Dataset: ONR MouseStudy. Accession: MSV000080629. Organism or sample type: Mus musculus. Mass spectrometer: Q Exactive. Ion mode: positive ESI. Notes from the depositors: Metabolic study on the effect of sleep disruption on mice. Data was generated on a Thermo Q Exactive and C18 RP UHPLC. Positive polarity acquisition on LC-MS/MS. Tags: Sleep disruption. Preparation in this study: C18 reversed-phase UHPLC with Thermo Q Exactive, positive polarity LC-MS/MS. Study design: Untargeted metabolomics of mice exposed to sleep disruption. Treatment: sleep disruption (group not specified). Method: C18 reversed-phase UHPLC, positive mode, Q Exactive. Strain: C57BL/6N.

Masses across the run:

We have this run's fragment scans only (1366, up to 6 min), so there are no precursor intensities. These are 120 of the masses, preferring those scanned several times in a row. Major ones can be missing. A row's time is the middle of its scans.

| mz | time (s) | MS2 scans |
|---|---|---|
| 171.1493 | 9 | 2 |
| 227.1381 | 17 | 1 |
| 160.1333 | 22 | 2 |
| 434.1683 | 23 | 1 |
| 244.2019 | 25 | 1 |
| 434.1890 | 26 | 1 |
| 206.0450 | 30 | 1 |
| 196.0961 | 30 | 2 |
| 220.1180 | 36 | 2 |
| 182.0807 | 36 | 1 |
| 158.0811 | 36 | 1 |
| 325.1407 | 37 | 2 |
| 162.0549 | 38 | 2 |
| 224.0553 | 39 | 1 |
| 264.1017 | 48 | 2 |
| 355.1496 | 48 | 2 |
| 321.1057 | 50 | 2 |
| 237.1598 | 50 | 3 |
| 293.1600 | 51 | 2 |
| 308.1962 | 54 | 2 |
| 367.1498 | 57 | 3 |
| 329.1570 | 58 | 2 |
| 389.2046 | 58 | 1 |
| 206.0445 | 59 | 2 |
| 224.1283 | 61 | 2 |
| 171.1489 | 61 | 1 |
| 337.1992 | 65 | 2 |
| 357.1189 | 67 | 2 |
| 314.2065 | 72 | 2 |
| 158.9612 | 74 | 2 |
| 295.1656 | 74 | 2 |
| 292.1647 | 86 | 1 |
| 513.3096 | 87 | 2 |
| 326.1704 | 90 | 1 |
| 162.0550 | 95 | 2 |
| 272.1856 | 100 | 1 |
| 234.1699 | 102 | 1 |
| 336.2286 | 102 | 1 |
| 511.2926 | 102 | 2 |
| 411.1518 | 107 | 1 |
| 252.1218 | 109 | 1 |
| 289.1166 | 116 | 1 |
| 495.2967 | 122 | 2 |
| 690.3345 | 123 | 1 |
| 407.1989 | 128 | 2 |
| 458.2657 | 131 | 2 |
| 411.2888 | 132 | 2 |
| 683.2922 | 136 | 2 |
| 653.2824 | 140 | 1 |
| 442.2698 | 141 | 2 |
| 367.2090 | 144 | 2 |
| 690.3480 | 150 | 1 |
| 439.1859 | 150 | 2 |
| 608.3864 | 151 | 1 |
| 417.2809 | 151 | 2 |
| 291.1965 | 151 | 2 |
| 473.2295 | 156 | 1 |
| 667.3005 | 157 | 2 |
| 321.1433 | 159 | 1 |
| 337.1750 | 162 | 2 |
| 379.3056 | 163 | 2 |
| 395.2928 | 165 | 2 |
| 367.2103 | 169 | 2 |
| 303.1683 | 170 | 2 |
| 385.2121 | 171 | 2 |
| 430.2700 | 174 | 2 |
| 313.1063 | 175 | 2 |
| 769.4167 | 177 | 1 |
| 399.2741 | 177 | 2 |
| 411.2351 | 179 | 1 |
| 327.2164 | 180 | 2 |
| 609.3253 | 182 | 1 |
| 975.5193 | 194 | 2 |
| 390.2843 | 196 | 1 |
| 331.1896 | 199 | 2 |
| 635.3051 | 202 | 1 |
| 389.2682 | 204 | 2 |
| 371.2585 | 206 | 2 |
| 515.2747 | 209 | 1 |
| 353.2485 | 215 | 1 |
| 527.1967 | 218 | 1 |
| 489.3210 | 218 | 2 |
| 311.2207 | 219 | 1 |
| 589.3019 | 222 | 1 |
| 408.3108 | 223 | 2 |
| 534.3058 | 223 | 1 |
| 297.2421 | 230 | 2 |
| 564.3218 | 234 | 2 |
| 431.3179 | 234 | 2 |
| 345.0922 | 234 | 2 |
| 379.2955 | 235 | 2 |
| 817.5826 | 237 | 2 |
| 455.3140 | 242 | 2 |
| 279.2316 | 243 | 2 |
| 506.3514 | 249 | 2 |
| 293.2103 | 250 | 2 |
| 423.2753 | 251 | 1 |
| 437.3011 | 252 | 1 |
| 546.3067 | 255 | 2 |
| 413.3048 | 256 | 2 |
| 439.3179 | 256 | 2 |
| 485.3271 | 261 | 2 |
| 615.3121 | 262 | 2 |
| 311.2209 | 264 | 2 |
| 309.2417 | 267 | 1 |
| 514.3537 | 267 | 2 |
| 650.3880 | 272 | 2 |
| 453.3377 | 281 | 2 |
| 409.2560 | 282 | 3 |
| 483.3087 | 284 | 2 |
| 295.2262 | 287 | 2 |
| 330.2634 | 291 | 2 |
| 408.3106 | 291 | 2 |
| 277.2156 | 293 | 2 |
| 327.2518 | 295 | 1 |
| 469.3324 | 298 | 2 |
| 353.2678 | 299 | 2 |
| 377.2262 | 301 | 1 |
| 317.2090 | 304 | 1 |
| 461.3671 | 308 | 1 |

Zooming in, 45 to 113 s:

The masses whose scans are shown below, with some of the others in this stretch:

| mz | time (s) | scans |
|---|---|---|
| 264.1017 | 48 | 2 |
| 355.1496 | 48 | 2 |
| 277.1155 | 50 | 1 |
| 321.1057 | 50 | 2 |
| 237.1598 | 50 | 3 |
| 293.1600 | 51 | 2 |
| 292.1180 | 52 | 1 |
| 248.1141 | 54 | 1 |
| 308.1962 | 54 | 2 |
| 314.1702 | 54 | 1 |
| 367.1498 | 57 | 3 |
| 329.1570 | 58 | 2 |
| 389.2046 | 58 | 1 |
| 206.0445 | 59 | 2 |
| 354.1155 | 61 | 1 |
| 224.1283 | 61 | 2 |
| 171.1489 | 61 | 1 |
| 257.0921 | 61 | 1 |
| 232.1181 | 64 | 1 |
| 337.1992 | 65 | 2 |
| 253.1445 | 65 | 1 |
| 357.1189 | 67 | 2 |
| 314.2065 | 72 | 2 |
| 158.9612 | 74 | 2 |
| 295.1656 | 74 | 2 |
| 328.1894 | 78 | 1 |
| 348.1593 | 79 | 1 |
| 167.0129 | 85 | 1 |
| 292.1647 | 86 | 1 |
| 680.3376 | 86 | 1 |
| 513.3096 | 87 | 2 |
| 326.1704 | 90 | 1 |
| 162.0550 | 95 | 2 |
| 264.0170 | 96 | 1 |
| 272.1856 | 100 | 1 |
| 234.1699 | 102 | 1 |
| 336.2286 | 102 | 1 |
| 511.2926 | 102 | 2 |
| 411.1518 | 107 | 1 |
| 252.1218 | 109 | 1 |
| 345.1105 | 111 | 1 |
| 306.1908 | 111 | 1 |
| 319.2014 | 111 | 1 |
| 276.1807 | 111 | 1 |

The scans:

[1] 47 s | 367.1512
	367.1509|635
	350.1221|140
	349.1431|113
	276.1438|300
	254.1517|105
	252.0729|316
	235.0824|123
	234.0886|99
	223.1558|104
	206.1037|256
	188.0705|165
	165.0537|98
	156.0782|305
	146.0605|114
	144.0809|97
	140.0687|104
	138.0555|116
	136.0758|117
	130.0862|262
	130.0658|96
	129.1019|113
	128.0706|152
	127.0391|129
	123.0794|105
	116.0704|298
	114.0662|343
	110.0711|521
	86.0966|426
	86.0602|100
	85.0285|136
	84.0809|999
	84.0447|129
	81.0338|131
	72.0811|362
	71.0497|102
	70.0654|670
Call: Likely formula C17H22N2O7 ([M+H]+, ion C17H23N2O7+). A better scan would help confirm this.
Fragment ions: 70.0654 C4H8N+ | 71.0497 C4H7O+ | 72.0811 C4H10N+ | 81.0338 C5H5O+ | 84.0447 C4H6NO+ | 84.0809 C5H10N+ | 85.0285 C4H5O2+ | 86.0602 C4H8NO+ | 86.0966 C5H12N+ | 116.0704 C5H10NO2+ | 123.0794 C8H11O+ | 127.0391 C6H7O3+ | 128.0706 C6H10NO2+ | 129.1019 C6H13N2O+ | 130.0658 C9H8N+ | 130.0862 C6H12NO2+ | 136.0758 C8H10NO+ | 138.0555 C7H8NO2+ | 144.0809 C10H10N+ | 146.0605 C9H8NO+ | 165.0537 C9H9O3+ | 188.0705 C11H10NO2+ | 206.1037 C8H16NO5+ | 223.1558 C13H21NO2+• | 235.0824 C9H15O7+ | 252.0729 C11H12N2O5+• | 254.1517 C14H22O4+• | 350.1221 C17H20NO7+ loss of NH3 | 367.1509 C17H23N2O7+ (precursor)

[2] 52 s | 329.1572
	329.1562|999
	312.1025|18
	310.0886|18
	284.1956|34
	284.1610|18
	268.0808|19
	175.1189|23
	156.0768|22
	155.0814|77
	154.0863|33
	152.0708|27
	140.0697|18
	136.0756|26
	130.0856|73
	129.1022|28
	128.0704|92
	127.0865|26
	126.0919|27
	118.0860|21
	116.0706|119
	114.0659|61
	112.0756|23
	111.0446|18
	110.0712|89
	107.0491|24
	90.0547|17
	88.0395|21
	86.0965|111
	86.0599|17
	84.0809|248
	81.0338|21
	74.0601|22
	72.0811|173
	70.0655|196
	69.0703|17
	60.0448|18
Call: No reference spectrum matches. Formula: undetermined. Small ions: 126.0919 C7H12NO+, 118.0860 C5H12NO2+, 116.0706 C5H10NO2+, 90.0547 C3H8NO2+, 88.0395 C3H6NO2+, 86.0965 C5H12N+, 86.0599 C4H8NO+, 84.0809 C5H10N+, 74.0601 C3H8NO+, 72.0811 C4H10N+, 70.0655 C4H8N+, 69.0703 C5H9+, 60.0448 C2H6NO+.

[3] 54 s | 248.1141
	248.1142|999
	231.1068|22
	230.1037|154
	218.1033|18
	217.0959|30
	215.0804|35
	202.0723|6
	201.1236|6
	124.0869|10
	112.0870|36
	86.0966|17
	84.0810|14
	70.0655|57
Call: Best ion formula, uncertain: C10H18NO6+. A better scan would help confirm this.
Fragment ions: 70.0655 C4H8N+ | 84.0810 C5H10N+ | 86.0966 C5H12N+ | 202.0723 C8H12NO5+ loss of C2H6O | 215.0804 C9H13NO5+• | 218.1033 C9H16NO5+ loss of CH2O | 230.1037 C10H16NO5+ loss of H2O | 248.1142 C10H18NO6+ (precursor)
Candidates for C10H17NO6 [M+H]+, with the chance of each: O=C(O)C1CCCN1C1OCC(O)C(O)C1O (0.06) | O=C(O)C1CCCN1C1OC(CO)C(O)C1O (in silico) (0.04) | O=C(OC1C(CO)OC(O)C1O)C1CCCN1 (0.03) | other (0.87)

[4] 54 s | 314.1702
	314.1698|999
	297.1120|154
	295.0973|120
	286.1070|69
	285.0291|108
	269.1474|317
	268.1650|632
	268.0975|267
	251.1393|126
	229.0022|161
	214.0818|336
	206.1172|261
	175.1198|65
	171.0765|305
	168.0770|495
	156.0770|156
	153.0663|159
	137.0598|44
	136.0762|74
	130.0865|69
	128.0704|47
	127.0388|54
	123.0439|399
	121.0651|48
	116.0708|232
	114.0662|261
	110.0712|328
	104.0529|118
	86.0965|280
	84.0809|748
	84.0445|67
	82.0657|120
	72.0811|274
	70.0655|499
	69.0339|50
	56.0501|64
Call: Best ion formula, uncertain: C14H24N3O5+. A better scan would help confirm this.
Fragment ions: 56.0501 C3H6N+ | 69.0339 C4H5O+ | 70.0655 C4H8N+ | 72.0811 C4H10N+ | 82.0657 C5H8N+ | 84.0445 C4H6NO+ | 84.0809 C5H10N+ | 86.0965 C5H12N+ | 110.0712 C5H8N3+ | 114.0662 C4H8N3O+ | 116.0708 C5H10NO2+ | 121.0651 C8H9O+ | 123.0439 C7H7O2+ | 127.0388 C6H7O3+ | 128.0704 C6H10NO2+ | 130.0865 C6H12NO2+ | 136.0762 C8H10NO+ | 137.0598 C8H9O2+ | 153.0663 C7H9N2O2+ | 156.0770 C6H10N3O2+ | 168.0770 C7H10N3O2+ | 171.0765 C7H11N2O3+ | 206.1172 C12H16NO2+ | 214.0818 C8H12N3O4+ | 251.1393 C13H19N2O3+ loss of CH5NO2 | 268.1650 C13H22N3O3+ loss of CH2O2 | 314.1698 C14H24N3O5+ (precursor)

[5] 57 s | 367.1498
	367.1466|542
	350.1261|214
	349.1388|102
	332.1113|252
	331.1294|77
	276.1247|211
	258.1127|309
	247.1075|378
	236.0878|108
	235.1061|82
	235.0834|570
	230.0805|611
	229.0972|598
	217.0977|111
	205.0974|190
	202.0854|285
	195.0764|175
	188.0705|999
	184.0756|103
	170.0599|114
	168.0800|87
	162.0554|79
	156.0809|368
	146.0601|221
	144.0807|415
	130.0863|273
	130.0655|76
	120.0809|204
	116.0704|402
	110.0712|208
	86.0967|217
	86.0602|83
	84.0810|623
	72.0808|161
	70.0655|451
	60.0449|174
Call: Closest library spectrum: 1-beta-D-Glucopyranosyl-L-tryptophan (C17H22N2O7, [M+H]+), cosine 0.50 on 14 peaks; too weak to name it. Tentative formulas, best first: C17H23N2O7+, score 0.83. If right, neutral C17H22N2O7, [M+H]+. If C17H23N2O7+: fragments: 350.1261 C17H20NO7+, 349.1388 C17H21N2O6+, 332.1113 C17H18NO6+, 331.1294 C17H19N2O5+, 276.1247 C15H18NO4+, 258.1127 C15H16NO3+, 247.1075 C13H15N2O3+, 235.1061 C12H15N2O3+, 230.0805 C13H12NO3+, 229.0972 C13H13N2O2+, 217.0977 C12H13N2O2+, 205.0974 C11H13N2O2+, 202.0854 C12H12NO2+, 195.0764 C9H11N2O3+, 188.0705 C11H10NO2+, 184.0756 C12H10NO+, 170.0599 C11H8NO+, 168.0800 C12H10N+, 162.0554 C9H8NO2+, 156.0809 C11H10N+, 146.0601 C9H8NO+, 144.0807 C10H10N+, 130.0863 C6H12NO2+, 130.0655 C9H8N+, 120.0809 C8H10N+, 116.0704 C5H10NO2+, 86.0967 C5H12N+, 86.0602 C4H8NO+, 84.0810 C5H10N+, 72.0808 C4H10N+, 70.0655 C4H8N+, 60.0449 C2H6NO+. Mass differences fit H2O to 349.1388, H2O + NH3 to 332.1113, C6H10O5 to 205.0974.

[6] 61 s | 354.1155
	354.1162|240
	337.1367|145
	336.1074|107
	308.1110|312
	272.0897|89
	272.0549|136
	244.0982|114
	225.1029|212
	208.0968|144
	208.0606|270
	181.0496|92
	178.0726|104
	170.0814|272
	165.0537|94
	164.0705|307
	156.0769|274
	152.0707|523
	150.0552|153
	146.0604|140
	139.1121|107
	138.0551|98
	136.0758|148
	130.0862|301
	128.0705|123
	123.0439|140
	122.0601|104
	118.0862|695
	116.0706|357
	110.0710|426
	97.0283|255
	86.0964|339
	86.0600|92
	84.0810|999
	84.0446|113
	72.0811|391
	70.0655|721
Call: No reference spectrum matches. Tentative formulas, best first: C14H21NNaO8+, score 0.38. Mass differences fit CH2O2 to 308.1110. Small ions: 118.0862 C5H12NO2+, 116.0706 C5H10NO2+, 86.0964 C5H12N+, 86.0600 C4H8NO+, 84.0810 C5H10N+, 84.0446 C4H6NO+, 72.0811 C4H10N+, 70.0655 C4H8N+.

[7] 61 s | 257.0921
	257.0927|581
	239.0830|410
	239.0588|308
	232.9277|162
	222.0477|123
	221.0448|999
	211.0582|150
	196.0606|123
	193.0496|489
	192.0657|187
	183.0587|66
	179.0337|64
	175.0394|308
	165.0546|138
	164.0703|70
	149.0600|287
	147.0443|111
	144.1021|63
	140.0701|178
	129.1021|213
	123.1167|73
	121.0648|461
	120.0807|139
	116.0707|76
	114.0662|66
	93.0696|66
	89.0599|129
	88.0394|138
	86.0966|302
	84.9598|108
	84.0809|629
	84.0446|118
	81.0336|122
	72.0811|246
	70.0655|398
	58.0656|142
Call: Reads as metal adduct ion.

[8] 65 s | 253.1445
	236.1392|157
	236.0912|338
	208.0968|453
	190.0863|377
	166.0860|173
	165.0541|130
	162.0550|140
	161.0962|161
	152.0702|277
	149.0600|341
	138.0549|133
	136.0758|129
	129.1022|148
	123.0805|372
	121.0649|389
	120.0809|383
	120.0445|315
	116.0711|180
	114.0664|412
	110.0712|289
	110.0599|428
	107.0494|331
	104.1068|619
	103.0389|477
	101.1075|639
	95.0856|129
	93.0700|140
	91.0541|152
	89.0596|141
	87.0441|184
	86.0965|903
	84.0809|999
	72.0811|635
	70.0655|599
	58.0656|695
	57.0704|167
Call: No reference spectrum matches. Formula: undetermined. Small ions: 120.0809 C8H10N+, 116.0711 C5H10NO2+, 103.0389 C4H7O3+, 101.1075 C5H13N2+, 95.0856 C7H11+, 93.0700 C7H9+, 91.0541 C7H7+, 89.0596 C4H9O2+, 87.0441 C4H7O2+, 86.0965 C5H12N+, 84.0809 C5H10N+, 72.0811 C4H10N+, 70.0655 C4H8N+, 58.0656 C3H8N+, 57.0704 C4H9+.

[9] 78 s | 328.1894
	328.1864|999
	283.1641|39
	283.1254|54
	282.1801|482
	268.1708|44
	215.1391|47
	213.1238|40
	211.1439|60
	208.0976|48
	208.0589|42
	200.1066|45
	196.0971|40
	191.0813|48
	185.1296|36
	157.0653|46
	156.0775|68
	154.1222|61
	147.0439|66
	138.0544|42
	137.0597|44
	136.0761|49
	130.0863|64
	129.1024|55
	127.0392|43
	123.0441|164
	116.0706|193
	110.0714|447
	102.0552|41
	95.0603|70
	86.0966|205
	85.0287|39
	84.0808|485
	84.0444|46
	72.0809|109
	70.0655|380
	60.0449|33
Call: Likely formula C15H25N3O5 ([M+H]+, ion C15H26N3O5+).
Fragment ions: 60.0449 C2H6NO+ | 70.0655 C4H8N+ | 72.0809 C4H10N+ | 84.0444 C4H6NO+ | 84.0808 C5H10N+ | 85.0287 C4H5O2+ | 86.0966 C5H12N+ | 95.0603 C5H7N2+ | 102.0552 C4H8NO2+ | 110.0714 C5H8N3+ | 116.0706 C5H10NO2+ | 123.0441 C7H7O2+ | 127.0392 C6H7O3+ | 129.1024 C6H13N2O+ | 130.0863 C6H12NO2+ | 136.0761 C8H10NO+ | 137.0597 C8H9O2+ | 138.0544 C7H8NO2+ | 147.0439 C9H7O2+ | 154.1222 C9H16NO+ | 156.0775 C6H10N3O2+ | 157.0653 C11H9O+ | 185.1296 C9H17N2O2+ | 196.0971 C10H14NO3+ | 200.1066 C13H14NO+ | 208.0976 C11H14NO3+ | 211.1439 C11H19N2O2+ | 213.1238 C10H17N2O3+ | 215.1391 C10H19N2O3+ | 282.1801 C14H24N3O3+ loss of CH2O2 | 283.1641 C14H23N2O4+ loss of CH3NO | 328.1864 C15H26N3O5+ (precursor)

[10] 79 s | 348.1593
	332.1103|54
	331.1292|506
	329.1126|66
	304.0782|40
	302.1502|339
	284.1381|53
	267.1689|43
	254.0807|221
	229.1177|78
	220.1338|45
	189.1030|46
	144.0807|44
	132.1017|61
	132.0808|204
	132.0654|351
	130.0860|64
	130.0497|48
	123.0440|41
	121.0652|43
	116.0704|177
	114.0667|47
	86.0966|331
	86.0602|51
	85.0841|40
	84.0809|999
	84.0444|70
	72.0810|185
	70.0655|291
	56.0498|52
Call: Best ion formula, uncertain: C14H26N3O5S+.
Fragment ions: 56.0498 C3H6N+ | 70.0655 C4H8N+ | 72.0810 C4H10N+ | 84.0444 C4H6NO+ | 84.0809 C5H10N+ | 86.0602 C4H8NO+ | 86.0966 C5H12N+ | 114.0667 C4H8N3O+ | 116.0704 C5H10NO2+ | 121.0652 C8H9O+ | 123.0440 C7H7O2+ | 130.0497 C5H8NO3+ | 130.0860 C6H12NO2+ | 132.0654 C5H10NO3+ | 132.0808 C9H10N+ | 132.1017 C6H14NO2+ | 144.0807 C10H10N+ | 189.1030 C11H13N2O+ | 220.1338 C13H18NO2+ | 229.1177 C10H17N2O4+ | 254.0807 C7H16N3O5S+ loss of C7H10 | 267.1689 C14H23N2O3+ loss of H3NO2S

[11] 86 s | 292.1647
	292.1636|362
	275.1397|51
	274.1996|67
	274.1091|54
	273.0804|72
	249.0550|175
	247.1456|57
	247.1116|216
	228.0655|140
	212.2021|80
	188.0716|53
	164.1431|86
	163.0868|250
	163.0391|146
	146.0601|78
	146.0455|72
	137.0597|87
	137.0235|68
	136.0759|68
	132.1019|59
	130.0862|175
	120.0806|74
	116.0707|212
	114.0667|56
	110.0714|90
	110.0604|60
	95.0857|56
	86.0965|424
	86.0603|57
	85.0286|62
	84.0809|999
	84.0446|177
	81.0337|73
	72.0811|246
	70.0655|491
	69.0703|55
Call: Best ion formula, uncertain: C15H22N3O3+. This ion alone may not settle the call.
Fragment ions: 69.0703 C5H9+ | 70.0655 C4H8N+ | 72.0811 C4H10N+ | 81.0337 C5H5O+ | 84.0446 C4H6NO+ | 84.0809 C5H10N+ | 85.0286 C4H5O2+ | 86.0603 C4H8NO+ | 86.0965 C5H12N+ | 95.0857 C7H11+ | 110.0604 C6H8NO+ | 110.0714 C5H8N3+ | 114.0667 C4H8N3O+ | 116.0707 C5H10NO2+ | 120.0806 C8H10N+ | 130.0862 C6H12NO2+ | 132.1019 C6H14NO2+ | 136.0759 C8H10NO+ | 137.0235 C7H5O3+ | 137.0597 C8H9O2+ | 146.0601 C9H8NO+ | 163.0391 C9H7O3+ | 163.0868 C9H11N2O+ | 164.1431 C11H18N+ | 188.0716 C11H10NO2+ | 247.1456 C14H19N2O2+ loss of CH3NO | 275.1397 C15H19N2O3+ loss of NH3 | 292.1636 C15H22N3O3+ (precursor)

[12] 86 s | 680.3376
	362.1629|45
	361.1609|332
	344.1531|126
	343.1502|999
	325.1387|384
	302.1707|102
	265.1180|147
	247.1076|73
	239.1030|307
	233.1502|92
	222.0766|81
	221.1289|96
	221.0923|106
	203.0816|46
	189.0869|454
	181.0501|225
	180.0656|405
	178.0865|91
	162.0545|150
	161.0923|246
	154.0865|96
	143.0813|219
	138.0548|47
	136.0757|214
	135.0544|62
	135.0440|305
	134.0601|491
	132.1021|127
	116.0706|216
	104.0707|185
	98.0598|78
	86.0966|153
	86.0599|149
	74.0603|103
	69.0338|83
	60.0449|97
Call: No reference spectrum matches. Formula: undetermined. Small ions: 143.0813 C6H11N2O2+, 116.0706 C5H10NO2+, 104.0707 C4H10NO2+, 86.0966 C5H12N+, 86.0599 C4H8NO+, 74.0603 C3H8NO+, 60.0449 C2H6NO+.

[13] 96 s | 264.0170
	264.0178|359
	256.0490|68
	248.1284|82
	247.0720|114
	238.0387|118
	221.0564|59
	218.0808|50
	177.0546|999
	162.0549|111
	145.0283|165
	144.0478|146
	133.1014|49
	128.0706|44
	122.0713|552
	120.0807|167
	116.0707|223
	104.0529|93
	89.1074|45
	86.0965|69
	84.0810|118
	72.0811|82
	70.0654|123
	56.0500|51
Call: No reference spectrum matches. Formula: undetermined. Small ions: 70.0654 C4H8N+, 56.0500 C3H6N+.

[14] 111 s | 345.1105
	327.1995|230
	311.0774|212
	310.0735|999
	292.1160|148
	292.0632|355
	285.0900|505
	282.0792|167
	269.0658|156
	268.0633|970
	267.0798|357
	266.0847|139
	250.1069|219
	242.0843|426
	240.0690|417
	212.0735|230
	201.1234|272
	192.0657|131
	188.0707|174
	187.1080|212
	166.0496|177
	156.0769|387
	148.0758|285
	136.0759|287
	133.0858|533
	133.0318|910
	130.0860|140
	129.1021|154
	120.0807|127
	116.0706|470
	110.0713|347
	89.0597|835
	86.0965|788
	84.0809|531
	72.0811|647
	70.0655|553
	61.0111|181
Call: Best ion formula, uncertain: C14H21N2O6S+.
Fragment ions: 61.0111 C2H5S+ | 70.0655 C4H8N+ | 72.0811 C4H10N+ | 84.0809 C5H10N+ | 86.0965 C5H12N+ | 89.0597 C4H9O2+ | 116.0706 C5H10NO2+ | 120.0807 C8H10N+ | 129.1021 C6H13N2O+ | 130.0860 C6H12NO2+ | 133.0318 C5H9O2S+ | 136.0759 C8H10NO+ | 148.0758 C9H10NO+ | 166.0496 C8H8NO3+ | 187.1080 C8H15N2O3+ | 188.0707 C11H10NO2+ | 192.0657 C10H10NO3+ | 201.1234 C9H17N2O3+ | 212.0735 C10H14NO2S+ | 240.0690 C11H14NO3S+ | 242.0843 C11H16NO3S+ | 250.1069 C13H16NO4+ loss of CH5NO2S | 266.0847 C13H16NO3S+ loss of CH5NO3 | 267.0798 C12H15N2O3S+ loss of C2H6O3 | 268.0633 C12H14NO4S+ loss of C2H7NO2 | 282.0792 C13H16NO4S+ loss of CH5NO2 | 285.0900 C12H17N2O4S+ loss of C2H4O2 | 292.0632 C14H14NO4S+ loss of 2 H2O + NH3 | 310.0735 C14H16NO5S+ loss of H2O + NH3

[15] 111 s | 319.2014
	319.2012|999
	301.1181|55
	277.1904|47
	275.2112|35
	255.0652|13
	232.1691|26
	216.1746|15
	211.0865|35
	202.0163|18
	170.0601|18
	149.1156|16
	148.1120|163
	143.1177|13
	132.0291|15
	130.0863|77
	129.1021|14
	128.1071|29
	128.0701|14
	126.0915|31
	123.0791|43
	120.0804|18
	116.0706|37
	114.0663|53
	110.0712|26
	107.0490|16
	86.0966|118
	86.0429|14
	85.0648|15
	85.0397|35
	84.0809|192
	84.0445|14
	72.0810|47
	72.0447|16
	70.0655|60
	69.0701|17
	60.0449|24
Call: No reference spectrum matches. Tentative formulas, best first: C18H27N2O3+, score 0.84. If right, neutral C18H26N2O3, [M+H]+. If C18H27N2O3+: fragment formulas: 277.1904 C16H25N2O2+, 275.2112 C17H27N2O+, 232.1691 C15H22NO+, 216.1746 C15H22N+, 170.0601 C11H8NO+, 148.1120 C10H14N+, 143.1177 C7H15N2O+, 130.0863 C6H12NO2+, 129.1021 C6H13N2O+, 128.1071 C7H14NO+, 128.0701 C6H10NO2+, 126.0915 C7H12NO+, 120.0804 C8H10N+, 116.0706 C5H10NO2+, 107.0490 C7H7O+, 86.0966 C5H12N+, 85.0648 C5H9O+, 85.0397 C3H5N2O+, 84.0809 C5H10N+, 84.0445 C4H6NO+, 72.0810 C4H10N+, 72.0447 C3H6NO+, 70.0655 C4H8N+, 69.0701 C5H9+, 60.0449 C2H6NO+. Mass differences fit C2H2O to 277.1904, CO2 to 275.2112.

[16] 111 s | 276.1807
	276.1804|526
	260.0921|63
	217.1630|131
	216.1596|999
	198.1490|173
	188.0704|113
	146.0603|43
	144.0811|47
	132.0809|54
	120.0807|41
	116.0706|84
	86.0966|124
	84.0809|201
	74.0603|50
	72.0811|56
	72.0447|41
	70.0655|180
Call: Likely formula C13H25NO5 ([M+H]+, ion C13H26NO5+).
Fragment ions: 70.0655 C4H8N+ | 72.0447 C3H6NO+ | 72.0811 C4H10N+ | 74.0603 C3H8NO+ | 84.0809 C5H10N+ | 86.0966 C5H12N+ | 116.0706 C5H10NO2+ | 120.0807 C8H10N+ | 132.0809 C9H10N+ | 144.0811 C10H10N+ | 146.0603 C9H8NO+ | 198.1490 C11H20NO2+ loss of C2H6O3 | 216.1596 C11H22NO3+ loss of C2H4O2 | 276.1804 C13H26NO5+ (precursor)

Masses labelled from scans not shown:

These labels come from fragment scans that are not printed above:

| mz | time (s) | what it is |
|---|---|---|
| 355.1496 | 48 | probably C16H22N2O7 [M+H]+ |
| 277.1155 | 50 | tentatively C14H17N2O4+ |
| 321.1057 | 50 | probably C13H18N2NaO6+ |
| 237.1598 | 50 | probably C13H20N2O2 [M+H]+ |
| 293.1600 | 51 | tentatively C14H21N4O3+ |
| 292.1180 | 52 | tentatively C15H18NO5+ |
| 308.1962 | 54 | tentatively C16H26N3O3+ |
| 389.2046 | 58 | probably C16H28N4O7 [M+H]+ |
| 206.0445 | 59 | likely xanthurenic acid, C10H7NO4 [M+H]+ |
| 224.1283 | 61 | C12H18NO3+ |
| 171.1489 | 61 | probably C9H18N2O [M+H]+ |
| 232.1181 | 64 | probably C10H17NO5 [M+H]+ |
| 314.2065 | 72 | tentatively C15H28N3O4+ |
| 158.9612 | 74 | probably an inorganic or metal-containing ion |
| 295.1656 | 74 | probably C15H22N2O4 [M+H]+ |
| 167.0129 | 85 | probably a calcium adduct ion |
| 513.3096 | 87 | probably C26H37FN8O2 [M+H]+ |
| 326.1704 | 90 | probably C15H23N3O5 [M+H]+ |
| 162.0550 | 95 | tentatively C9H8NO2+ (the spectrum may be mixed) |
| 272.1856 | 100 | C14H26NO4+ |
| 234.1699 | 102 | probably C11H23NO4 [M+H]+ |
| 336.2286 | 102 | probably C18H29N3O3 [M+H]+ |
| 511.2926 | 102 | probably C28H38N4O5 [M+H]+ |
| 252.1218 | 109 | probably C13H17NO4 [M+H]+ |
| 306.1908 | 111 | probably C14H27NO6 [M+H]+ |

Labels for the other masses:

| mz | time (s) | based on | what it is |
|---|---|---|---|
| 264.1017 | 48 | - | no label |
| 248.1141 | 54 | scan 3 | tentatively C10H18NO6+ |
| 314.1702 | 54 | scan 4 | tentatively C14H24N3O5+ |
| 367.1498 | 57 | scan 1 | probably C17H22N2O7 [M+H]+ |
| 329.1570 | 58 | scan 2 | no label |
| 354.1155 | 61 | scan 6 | no label |
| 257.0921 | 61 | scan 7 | probably a metal adduct ion |
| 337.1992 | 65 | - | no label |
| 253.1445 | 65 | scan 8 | no label |
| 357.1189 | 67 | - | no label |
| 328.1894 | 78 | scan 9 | probably C15H25N3O5 [M+H]+ |
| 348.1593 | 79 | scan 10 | tentatively C14H26N3O5S+ |
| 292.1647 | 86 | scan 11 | tentatively C15H22N3O3+ |
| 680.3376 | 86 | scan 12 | no label |
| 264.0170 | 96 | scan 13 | no label |
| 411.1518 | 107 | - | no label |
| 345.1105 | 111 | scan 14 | tentatively C14H21N2O6S+ |
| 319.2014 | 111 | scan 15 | no label |
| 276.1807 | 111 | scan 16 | probably C13H25NO5 [M+H]+ |